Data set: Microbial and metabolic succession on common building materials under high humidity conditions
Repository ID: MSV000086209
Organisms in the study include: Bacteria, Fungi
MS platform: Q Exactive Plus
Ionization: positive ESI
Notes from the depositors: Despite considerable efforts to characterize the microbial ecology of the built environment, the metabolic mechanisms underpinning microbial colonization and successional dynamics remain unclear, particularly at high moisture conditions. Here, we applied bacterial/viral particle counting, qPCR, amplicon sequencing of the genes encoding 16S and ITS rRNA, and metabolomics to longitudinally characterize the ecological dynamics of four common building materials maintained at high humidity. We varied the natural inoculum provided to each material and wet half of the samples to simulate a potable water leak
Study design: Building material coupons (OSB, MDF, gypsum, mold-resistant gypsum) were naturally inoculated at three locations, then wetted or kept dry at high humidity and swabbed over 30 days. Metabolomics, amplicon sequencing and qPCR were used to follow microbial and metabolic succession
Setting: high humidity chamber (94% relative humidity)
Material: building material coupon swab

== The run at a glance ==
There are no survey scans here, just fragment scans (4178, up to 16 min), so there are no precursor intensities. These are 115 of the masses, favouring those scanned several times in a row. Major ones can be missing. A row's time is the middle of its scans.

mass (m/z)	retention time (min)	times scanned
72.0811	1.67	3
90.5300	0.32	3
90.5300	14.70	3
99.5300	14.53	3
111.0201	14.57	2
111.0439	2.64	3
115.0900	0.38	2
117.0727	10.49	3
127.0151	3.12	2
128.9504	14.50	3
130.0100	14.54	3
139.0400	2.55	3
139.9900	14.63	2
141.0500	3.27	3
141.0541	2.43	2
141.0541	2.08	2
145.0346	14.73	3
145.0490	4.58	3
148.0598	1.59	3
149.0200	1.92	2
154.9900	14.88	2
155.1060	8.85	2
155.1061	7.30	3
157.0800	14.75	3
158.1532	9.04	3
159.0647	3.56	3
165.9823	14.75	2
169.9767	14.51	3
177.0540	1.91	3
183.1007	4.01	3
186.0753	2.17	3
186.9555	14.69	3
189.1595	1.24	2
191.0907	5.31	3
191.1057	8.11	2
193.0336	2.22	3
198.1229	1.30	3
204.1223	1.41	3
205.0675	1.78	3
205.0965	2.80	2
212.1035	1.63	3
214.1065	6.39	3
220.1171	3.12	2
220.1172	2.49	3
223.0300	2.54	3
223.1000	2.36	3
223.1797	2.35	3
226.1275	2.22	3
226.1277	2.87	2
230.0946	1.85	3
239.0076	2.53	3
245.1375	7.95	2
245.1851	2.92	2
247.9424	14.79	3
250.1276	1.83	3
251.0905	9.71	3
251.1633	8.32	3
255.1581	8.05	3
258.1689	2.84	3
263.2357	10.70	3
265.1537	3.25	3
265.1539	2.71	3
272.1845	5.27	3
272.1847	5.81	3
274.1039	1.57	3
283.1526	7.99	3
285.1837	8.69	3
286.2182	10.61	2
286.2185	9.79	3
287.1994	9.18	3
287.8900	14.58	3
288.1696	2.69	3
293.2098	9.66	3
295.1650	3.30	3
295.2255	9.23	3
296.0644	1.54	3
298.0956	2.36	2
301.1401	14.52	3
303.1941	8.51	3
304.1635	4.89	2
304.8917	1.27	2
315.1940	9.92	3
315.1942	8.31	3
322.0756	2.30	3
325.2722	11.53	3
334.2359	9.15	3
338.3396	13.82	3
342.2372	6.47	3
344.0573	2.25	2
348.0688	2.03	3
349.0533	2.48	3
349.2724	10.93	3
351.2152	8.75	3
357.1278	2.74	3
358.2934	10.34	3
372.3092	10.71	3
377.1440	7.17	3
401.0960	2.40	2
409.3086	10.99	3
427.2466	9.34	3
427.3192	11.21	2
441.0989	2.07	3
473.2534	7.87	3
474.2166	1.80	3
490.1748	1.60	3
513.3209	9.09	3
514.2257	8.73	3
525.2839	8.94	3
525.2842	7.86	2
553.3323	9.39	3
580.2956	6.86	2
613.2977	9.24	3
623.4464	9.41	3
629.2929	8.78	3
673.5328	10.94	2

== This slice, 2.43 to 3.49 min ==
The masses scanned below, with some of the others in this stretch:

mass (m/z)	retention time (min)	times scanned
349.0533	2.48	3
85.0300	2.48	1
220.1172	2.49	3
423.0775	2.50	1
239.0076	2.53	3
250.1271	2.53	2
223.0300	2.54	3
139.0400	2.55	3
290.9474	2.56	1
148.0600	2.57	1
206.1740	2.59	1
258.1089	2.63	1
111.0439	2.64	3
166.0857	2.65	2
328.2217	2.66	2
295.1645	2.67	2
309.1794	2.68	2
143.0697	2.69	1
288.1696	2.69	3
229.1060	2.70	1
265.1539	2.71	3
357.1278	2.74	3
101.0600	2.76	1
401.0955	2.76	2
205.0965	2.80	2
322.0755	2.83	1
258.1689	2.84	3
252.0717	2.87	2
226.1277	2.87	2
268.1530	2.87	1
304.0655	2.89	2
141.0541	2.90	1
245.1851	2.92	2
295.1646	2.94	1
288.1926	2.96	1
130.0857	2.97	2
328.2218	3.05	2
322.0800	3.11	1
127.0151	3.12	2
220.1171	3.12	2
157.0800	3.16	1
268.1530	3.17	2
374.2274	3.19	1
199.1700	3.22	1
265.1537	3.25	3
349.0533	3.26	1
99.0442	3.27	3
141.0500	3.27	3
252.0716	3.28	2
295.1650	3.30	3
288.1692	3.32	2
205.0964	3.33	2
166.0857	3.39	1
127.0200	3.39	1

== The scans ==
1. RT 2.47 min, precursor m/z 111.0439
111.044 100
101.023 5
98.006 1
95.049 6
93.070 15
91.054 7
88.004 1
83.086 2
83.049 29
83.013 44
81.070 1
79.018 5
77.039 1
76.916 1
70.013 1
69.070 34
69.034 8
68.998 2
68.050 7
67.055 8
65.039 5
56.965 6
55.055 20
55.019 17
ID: Best ion formula, uncertain: C6H7O2+. (p = 0.81).
Peaks:
- 111.044: C6H7O2+ precursor
- 83.049: C5H7O+ (CO lost)
- 83.013: C4H3O2+ (C2H4 lost)
- 79.018: C5H3O+ (CH4O lost)
- 69.034: C4H5O+ (C2H2O lost)
- 68.998: C3HO2+ (C3H6 lost)
- 67.055: C5H7+ (CO2 lost)
- 65.039: C5H5+ (CH2O2 lost)
- 55.055: C4H7+ (C2O2 lost)
- 55.019: C3H3O+ (C3H4O lost)

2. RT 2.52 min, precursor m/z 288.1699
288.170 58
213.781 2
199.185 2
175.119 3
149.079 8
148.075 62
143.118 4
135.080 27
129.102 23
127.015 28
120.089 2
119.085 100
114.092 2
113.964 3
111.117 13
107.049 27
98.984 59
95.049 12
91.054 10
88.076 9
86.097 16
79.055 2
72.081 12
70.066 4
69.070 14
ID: By mass alone: 135.080 C9H11O+, 119.085 C9H11+, 111.117 C8H15+, 107.049 C7H7O+, 95.049 C6H7O+, 91.054 C7H7+, 88.076 C4H10NO+, 86.097 C5H12N+, 72.081 C4H10N+, 69.070 C5H9+. Possible markers: 86.097 (leucine or isoleucine immonium).

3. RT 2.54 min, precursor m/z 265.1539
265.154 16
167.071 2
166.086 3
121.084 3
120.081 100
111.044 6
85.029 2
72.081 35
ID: Likely formula C14H20N2O3 ([M+H]+, ion C14H21N2O3+). (p = 0.97).
Peaks:
- 265.154: C14H21N2O3+ precursor
- 120.081: C8H10N+
- 111.044: C6H7O2+
- 72.081: C4H10N+
Chance of each structure for C14H20N2O3 [M+H]+:
- Valylphenylalanine, CC(C)C(N)C(=O)NC(Cc1ccccc1)C(=O)O (0.10)
- other (0.90)

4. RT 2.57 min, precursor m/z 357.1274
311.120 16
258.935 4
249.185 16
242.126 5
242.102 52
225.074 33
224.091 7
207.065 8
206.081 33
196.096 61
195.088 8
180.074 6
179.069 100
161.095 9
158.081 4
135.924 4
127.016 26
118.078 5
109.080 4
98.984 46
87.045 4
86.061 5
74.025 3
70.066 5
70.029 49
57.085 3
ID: Best ion formula, uncertain: C15H21N2O8+. (p = 0.83).
Peaks:
- 242.102: C11H16NO5+
- 224.091: C11H14NO4+
- 207.065: C11H11O4+
- 206.081: C11H12NO3+
- 196.096: C10H14NO3+
- 179.069: C10H11O3+
- 161.095: C11H13O+
- 158.081: C7H12NO3+
- 87.045: C4H7O2+
- 86.061: C4H8NO+
- 70.066: C4H8N+
- 70.029: C3H4NO+

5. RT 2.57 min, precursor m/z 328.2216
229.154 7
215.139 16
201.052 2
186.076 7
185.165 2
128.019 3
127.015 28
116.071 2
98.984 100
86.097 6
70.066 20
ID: Likely formula C16H29N3O4 ([M+H]+, ion C16H30N3O4+). Much of the strong signal is not assigned to this ion.

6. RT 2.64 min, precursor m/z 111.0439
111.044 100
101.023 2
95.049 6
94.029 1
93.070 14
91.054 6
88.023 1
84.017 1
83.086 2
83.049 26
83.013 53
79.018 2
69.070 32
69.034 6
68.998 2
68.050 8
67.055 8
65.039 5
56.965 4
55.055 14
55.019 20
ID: Best ion formula, uncertain: C6H7O2+. (p = 0.81).
Peaks:
- 111.044: C6H7O2+ precursor
- 83.049: C5H7O+ (CO lost)
- 83.013: C4H3O2+ (C2H4 lost)
- 69.034: C4H5O+ (C2H2O lost)
- 67.055: C5H7+ (CO2 lost)
- 65.039: C5H5+ (CH2O2 lost)
- 55.055: C4H7+ (C2O2 lost)
- 55.019: C3H3O+ (C3H4O lost)

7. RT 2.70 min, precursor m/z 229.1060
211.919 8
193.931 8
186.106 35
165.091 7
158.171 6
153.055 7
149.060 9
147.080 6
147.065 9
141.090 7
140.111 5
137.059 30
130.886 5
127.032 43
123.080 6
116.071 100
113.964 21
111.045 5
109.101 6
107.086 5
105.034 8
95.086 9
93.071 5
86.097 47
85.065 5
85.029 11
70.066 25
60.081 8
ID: By mass alone: 153.055 C8H9O3+, 123.080 C8H11O+, 111.045 C6H7O2+, 109.101 C8H13+, 107.086 C8H11+, 95.086 C7H11+, 86.097 C5H12N+, 85.065 C5H9O+, 85.029 C4H5O2+, 70.066 C4H8N+, 60.081 C3H10N+. Possible markers: 86.097 (leucine or isoleucine immonium), 70.066 (proline immonium).

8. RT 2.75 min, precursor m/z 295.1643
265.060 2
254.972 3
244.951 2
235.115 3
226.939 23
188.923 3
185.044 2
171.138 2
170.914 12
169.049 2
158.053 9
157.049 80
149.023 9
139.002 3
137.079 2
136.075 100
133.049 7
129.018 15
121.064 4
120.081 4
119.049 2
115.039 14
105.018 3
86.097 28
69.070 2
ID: Best ion formula, uncertain: C15H23N2O4+. (p = 0.57).
Peaks:
- 157.049: C7H9O4+
- 149.023: C8H5O3+
- 136.075: C8H10NO+
- 133.049: C5H9O4+
- 129.018: C5H5O4+
- 120.081: C8H10N+
- 115.039: C5H7O3+
- 86.097: C5H12N+
Chance of each structure for C15H22N2O4 [M+H]+:
- H-Tyr-Ile-OH, CCC(C)C(NC(=O)C(N)Cc1ccc(O)cc1)C(=O)O (0.10)
- H-Tyr-Leu-OH, CC(C)CC(NC(=O)C(N)Cc1ccc(O)cc1)C(=O)O (0.09)
- other (0.81)

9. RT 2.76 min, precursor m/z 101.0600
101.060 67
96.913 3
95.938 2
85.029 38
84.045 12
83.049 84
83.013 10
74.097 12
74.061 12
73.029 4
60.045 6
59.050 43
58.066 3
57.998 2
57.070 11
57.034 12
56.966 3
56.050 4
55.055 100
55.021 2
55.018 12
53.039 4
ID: Neutral losses: H2O to 83.049, C2H2O to 59.050, CH2O2 to 55.055, C2H6O to 55.018. By mass alone: 85.029 C4H5O2+, 83.049 C5H7O+, 60.045 C2H6NO+, 59.050 C3H7O+, 57.070 C4H9+, 57.034 C3H5O+, 55.055 C4H7+, 55.018 C3H3O+.

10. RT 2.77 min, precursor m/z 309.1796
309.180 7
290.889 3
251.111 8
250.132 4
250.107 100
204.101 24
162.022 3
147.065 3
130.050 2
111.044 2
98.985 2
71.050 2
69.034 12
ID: Likely formula C16H25N2O4 ([M]+, ion C16H25N2O4+). (p = 0.73).
Peaks:
- 309.180: C16H25N2O4+ precursor
- 250.107: C13H16NO4+ (C3H9N lost)
- 204.101: C12H14NO2+
- 69.034: C4H5O+
Chance of each structure for C16H25N2O4 [M]+:
- C[N+](C)(C)CCCC(=O)NC(Cc1ccc(O)cc1)C(=O)O (in silico) (0.12)
- C[N+](C)(C)CC(O)CC(=O)NC(Cc1ccccc1)C(=O)O (in silico) (0.10)
- other (0.78)

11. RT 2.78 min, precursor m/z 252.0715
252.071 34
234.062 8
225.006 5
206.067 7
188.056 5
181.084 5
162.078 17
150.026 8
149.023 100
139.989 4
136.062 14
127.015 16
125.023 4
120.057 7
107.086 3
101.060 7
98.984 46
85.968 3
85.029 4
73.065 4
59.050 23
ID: By mass alone: 136.062 C5H6N5+, 59.050 C3H7O+.

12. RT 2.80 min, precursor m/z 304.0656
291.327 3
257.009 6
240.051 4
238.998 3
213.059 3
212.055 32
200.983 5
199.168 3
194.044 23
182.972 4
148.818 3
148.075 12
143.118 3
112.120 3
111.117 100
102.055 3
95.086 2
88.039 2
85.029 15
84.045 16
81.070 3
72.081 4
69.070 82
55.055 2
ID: Best ion formula, uncertain: C11H14NO9+. (p = 0.68).
Peaks:
- 212.055: C9H10NO5+ (C2H4O4 lost)
- 194.044: C9H8NO4+
- 148.075: C9H10NO+
- 85.029: C4H5O2+
- 84.045: C4H6NO+
- 69.070: C5H9+

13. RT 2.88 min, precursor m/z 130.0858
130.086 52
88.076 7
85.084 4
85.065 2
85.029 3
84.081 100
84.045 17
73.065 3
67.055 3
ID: [M+H]+ of C6H11NO2; best candidate, uncertain: Pipecolic acid, O=C(O)C1CCCCN1. (p = 0.68).
Peaks:
- 130.086: C6H12NO2+ precursor
- 88.076: C4H10NO+ (C2H2O lost)
- 84.081: C5H10N+ (CH2O2 lost)
- 84.045: C4H6NO+ (C2H6O lost)
Chance of each structure for C6H11NO2 [M+H]+:
- Pipecolic acid, O=C(O)C1CCCCN1 (0.68)
- other (0.32)

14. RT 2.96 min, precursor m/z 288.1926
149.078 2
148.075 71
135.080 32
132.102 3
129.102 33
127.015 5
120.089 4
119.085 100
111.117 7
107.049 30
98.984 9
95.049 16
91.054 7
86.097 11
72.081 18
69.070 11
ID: Best ion formula, uncertain: C13H26N3O4+. (p = 0.73).
Peaks:
- 148.075: C9H10NO+
- 135.080: C9H11O+
- 129.102: C6H13N2O+
- 119.085: C9H11+
- 111.117: C8H15+
- 107.049: C7H7O+
- 95.049: C6H7O+
- 91.054: C7H7+
- 86.097: C5H12N+
- 72.081: C4H10N+
- 69.070: C5H9+

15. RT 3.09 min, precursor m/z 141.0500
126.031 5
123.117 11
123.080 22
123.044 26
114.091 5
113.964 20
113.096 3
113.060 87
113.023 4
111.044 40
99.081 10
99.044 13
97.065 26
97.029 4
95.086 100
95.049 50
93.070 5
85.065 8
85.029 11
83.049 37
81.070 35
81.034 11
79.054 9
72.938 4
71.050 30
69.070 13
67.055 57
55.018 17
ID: By mass alone: 81.070 C6H9+, 79.054 C6H7+, 67.055 C5H7+.

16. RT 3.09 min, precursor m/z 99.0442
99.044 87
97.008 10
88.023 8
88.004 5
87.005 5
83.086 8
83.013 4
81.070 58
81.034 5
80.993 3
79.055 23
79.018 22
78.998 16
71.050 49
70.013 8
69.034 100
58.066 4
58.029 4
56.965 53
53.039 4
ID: Best ion formula, uncertain: C5H7O2+. Possibly formed in the source.

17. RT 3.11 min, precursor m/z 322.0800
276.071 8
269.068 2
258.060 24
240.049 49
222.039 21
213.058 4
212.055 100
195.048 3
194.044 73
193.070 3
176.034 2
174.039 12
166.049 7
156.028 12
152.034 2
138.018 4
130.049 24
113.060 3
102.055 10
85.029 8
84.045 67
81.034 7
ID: By mass alone: 130.049 C5H8NO3+, 102.055 C4H8NO2+, 85.029 C4H5O2+, 84.045 C4H6NO+, 81.034 C5H5O+. Possible markers: 84.045 (glutamate or glutamine fragment).

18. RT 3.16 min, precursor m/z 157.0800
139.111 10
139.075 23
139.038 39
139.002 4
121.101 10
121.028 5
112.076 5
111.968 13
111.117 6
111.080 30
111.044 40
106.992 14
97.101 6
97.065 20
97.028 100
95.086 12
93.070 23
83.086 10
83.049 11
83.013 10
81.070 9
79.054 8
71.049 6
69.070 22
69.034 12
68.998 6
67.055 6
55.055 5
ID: By mass alone: 97.101 C7H13+, 95.086 C7H11+, 93.070 C7H9+, 83.086 C6H11+, 81.070 C6H9+, 79.054 C6H7+, 69.070 C5H9+, 67.055 C5H7+, 55.055 C4H7+.

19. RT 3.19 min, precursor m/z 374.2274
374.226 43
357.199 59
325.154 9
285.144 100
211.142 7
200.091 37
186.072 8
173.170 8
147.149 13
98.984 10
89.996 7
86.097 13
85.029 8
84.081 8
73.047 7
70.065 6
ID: Best ion formula, uncertain: C17H32N3O6+. (p = 0.84).
Peaks:
- 374.226: C17H32N3O6+ precursor
- 285.144: C13H21N2O5+ (C4H11NO lost)
- 200.091: C9H14NO4+
- 186.072: C3H12N3O6+
- 147.149: C7H19N2O+
- 86.097: C5H12N+
- 85.029: C4H5O2+
- 84.081: C5H10N+
- 70.065: C4H8N+

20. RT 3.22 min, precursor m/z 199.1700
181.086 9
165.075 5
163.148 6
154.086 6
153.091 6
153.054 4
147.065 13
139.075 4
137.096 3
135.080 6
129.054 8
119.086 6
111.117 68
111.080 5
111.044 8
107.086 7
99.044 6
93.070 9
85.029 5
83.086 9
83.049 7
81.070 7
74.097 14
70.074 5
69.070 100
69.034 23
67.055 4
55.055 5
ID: Composition C12H23O2+; not identified further. (p = 0.91).
Peaks:
- 163.148: C12H19+ (2 H2O lost)
- 119.086: C9H11+
- 111.117: C8H15+ (C4H8O2 lost)
- 111.080: C7H11O+ (C5H12O lost)
- 107.086: C8H11+
- 99.044: C5H7O2+
- 93.070: C7H9+
- 85.029: C4H5O2+
- 83.086: C6H11+
- 83.049: C5H7O+
- 81.070: C6H9+
- 69.070: C5H9+
- 69.034: C4H5O+
- 67.055: C5H7+
- 55.055: C4H7+

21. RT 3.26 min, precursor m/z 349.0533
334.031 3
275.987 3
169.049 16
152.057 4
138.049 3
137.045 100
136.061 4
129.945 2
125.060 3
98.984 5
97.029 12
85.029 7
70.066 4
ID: Likely formula C10H13N4O8P ([M+H]+, ion C10H14N4O8P+). (p = 0.97).
Peaks:
- 98.984: H4O4P+
- 97.029: C5H5O2+
- 85.029: C4H5O2+
Chance of each structure for C10H13N4O8P [M+H]+:
- inosine 3'-monophosphate, O=P(O)(O)OC1C(CO)OC(n2cnc3c(O)ncnc32)C1O (0.29)
- Inosine-5'-monophosphate, O=c1nc[nH]c2c1ncn2C1OC(COP(=O)(O)O)C(O)C1O (0.21)
- Inosine 2'-phosphate, O=c1nc[nH]c2c1ncn2C1OC(CO)C(O)C1OP(=O)(O)O (0.07)
- other (0.43)

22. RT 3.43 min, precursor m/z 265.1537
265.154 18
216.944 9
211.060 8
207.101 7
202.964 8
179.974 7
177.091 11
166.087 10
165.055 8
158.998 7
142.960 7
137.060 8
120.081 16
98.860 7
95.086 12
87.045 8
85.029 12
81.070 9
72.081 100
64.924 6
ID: [M+H]+ of C14H20N2O3; a weak lead is Valylphenylalanine, CC(C)C(N)C(=O)NC(Cc1ccccc1)C(=O)O or something close to it. (p = 0.51).
Peaks:
- 265.154: C14H21N2O3+ precursor
- 207.101: C12H15O3+ (C2H6N2 lost)
- 177.091: C11H13O2+ (C3H8N2O lost)
- 165.055: C9H9O3+
- 137.060: C8H9O2+
- 120.081: C8H10N+
- 95.086: C7H11+
- 87.045: C4H7O2+
- 85.029: C4H5O2+
- 81.070: C6H9+
- 72.081: C4H10N+
Chance of each structure for C14H20N2O3 [M+H]+:
- Valylphenylalanine, CC(C)C(N)C(=O)NC(Cc1ccccc1)C(=O)O (0.42)
- other (0.58)

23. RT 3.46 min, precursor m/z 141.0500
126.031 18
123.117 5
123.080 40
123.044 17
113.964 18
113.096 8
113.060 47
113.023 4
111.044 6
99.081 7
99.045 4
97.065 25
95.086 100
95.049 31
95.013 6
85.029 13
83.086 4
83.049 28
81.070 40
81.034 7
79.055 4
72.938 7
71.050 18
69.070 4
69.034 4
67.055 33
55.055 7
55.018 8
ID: By mass alone: 81.070 C6H9+, 67.055 C5H7+, 55.055 C4H7+.

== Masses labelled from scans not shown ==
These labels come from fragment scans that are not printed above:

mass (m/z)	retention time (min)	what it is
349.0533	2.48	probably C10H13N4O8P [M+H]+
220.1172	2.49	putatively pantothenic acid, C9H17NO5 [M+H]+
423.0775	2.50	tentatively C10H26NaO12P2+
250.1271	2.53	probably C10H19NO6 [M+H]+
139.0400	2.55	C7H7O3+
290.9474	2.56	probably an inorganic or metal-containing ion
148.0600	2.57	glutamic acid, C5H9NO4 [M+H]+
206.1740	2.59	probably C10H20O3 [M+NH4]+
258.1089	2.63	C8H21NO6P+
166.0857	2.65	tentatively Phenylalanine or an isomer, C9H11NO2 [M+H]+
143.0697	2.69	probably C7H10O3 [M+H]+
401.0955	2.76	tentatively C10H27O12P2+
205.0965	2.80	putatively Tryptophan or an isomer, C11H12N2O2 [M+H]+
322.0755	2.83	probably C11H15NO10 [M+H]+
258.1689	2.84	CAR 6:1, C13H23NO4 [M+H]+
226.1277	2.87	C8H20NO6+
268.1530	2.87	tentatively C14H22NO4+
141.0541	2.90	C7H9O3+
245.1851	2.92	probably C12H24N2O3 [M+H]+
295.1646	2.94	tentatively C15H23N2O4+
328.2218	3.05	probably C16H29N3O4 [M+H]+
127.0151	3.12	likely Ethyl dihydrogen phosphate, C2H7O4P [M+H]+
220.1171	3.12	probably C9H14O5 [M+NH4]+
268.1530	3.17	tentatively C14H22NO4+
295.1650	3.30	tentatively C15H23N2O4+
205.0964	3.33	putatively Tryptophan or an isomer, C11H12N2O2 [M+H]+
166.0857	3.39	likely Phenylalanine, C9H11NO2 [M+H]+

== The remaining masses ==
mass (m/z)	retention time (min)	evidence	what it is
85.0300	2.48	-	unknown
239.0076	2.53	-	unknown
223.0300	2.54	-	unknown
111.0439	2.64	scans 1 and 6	tentatively C6H7O2+
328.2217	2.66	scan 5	probably C16H29N3O4 [M+H]+ (the spectrum may be mixed)
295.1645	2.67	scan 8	tentatively C15H23N2O4+
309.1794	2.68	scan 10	probably C16H25N2O4 [M]+
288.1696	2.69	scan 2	unknown
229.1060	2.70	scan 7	unknown
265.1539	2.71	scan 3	probably C14H20N2O3 [M+H]+
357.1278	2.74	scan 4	tentatively C15H21N2O8+
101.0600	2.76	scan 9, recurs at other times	unknown (perhaps background, or a peak's tail)
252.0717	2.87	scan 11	unknown
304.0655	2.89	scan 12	tentatively C11H14NO9+
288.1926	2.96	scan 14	tentatively C13H26N3O4+
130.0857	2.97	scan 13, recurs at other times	tentatively Pipecolic acid, C6H11NO2 [M+H]+ (perhaps background, or a peak's tail)
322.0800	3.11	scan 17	unknown
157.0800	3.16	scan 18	unknown
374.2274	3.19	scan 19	tentatively C17H32N3O6+
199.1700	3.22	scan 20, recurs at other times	C12H23O2+ (perhaps background, or a peak's tail)
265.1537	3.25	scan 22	tentatively Valylphenylalanine or an isomer, C14H20N2O3 [M+H]+
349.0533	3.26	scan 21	probably C10H13N4O8P [M+H]+
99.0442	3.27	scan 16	tentatively C5H7O2+
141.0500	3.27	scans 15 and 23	unknown
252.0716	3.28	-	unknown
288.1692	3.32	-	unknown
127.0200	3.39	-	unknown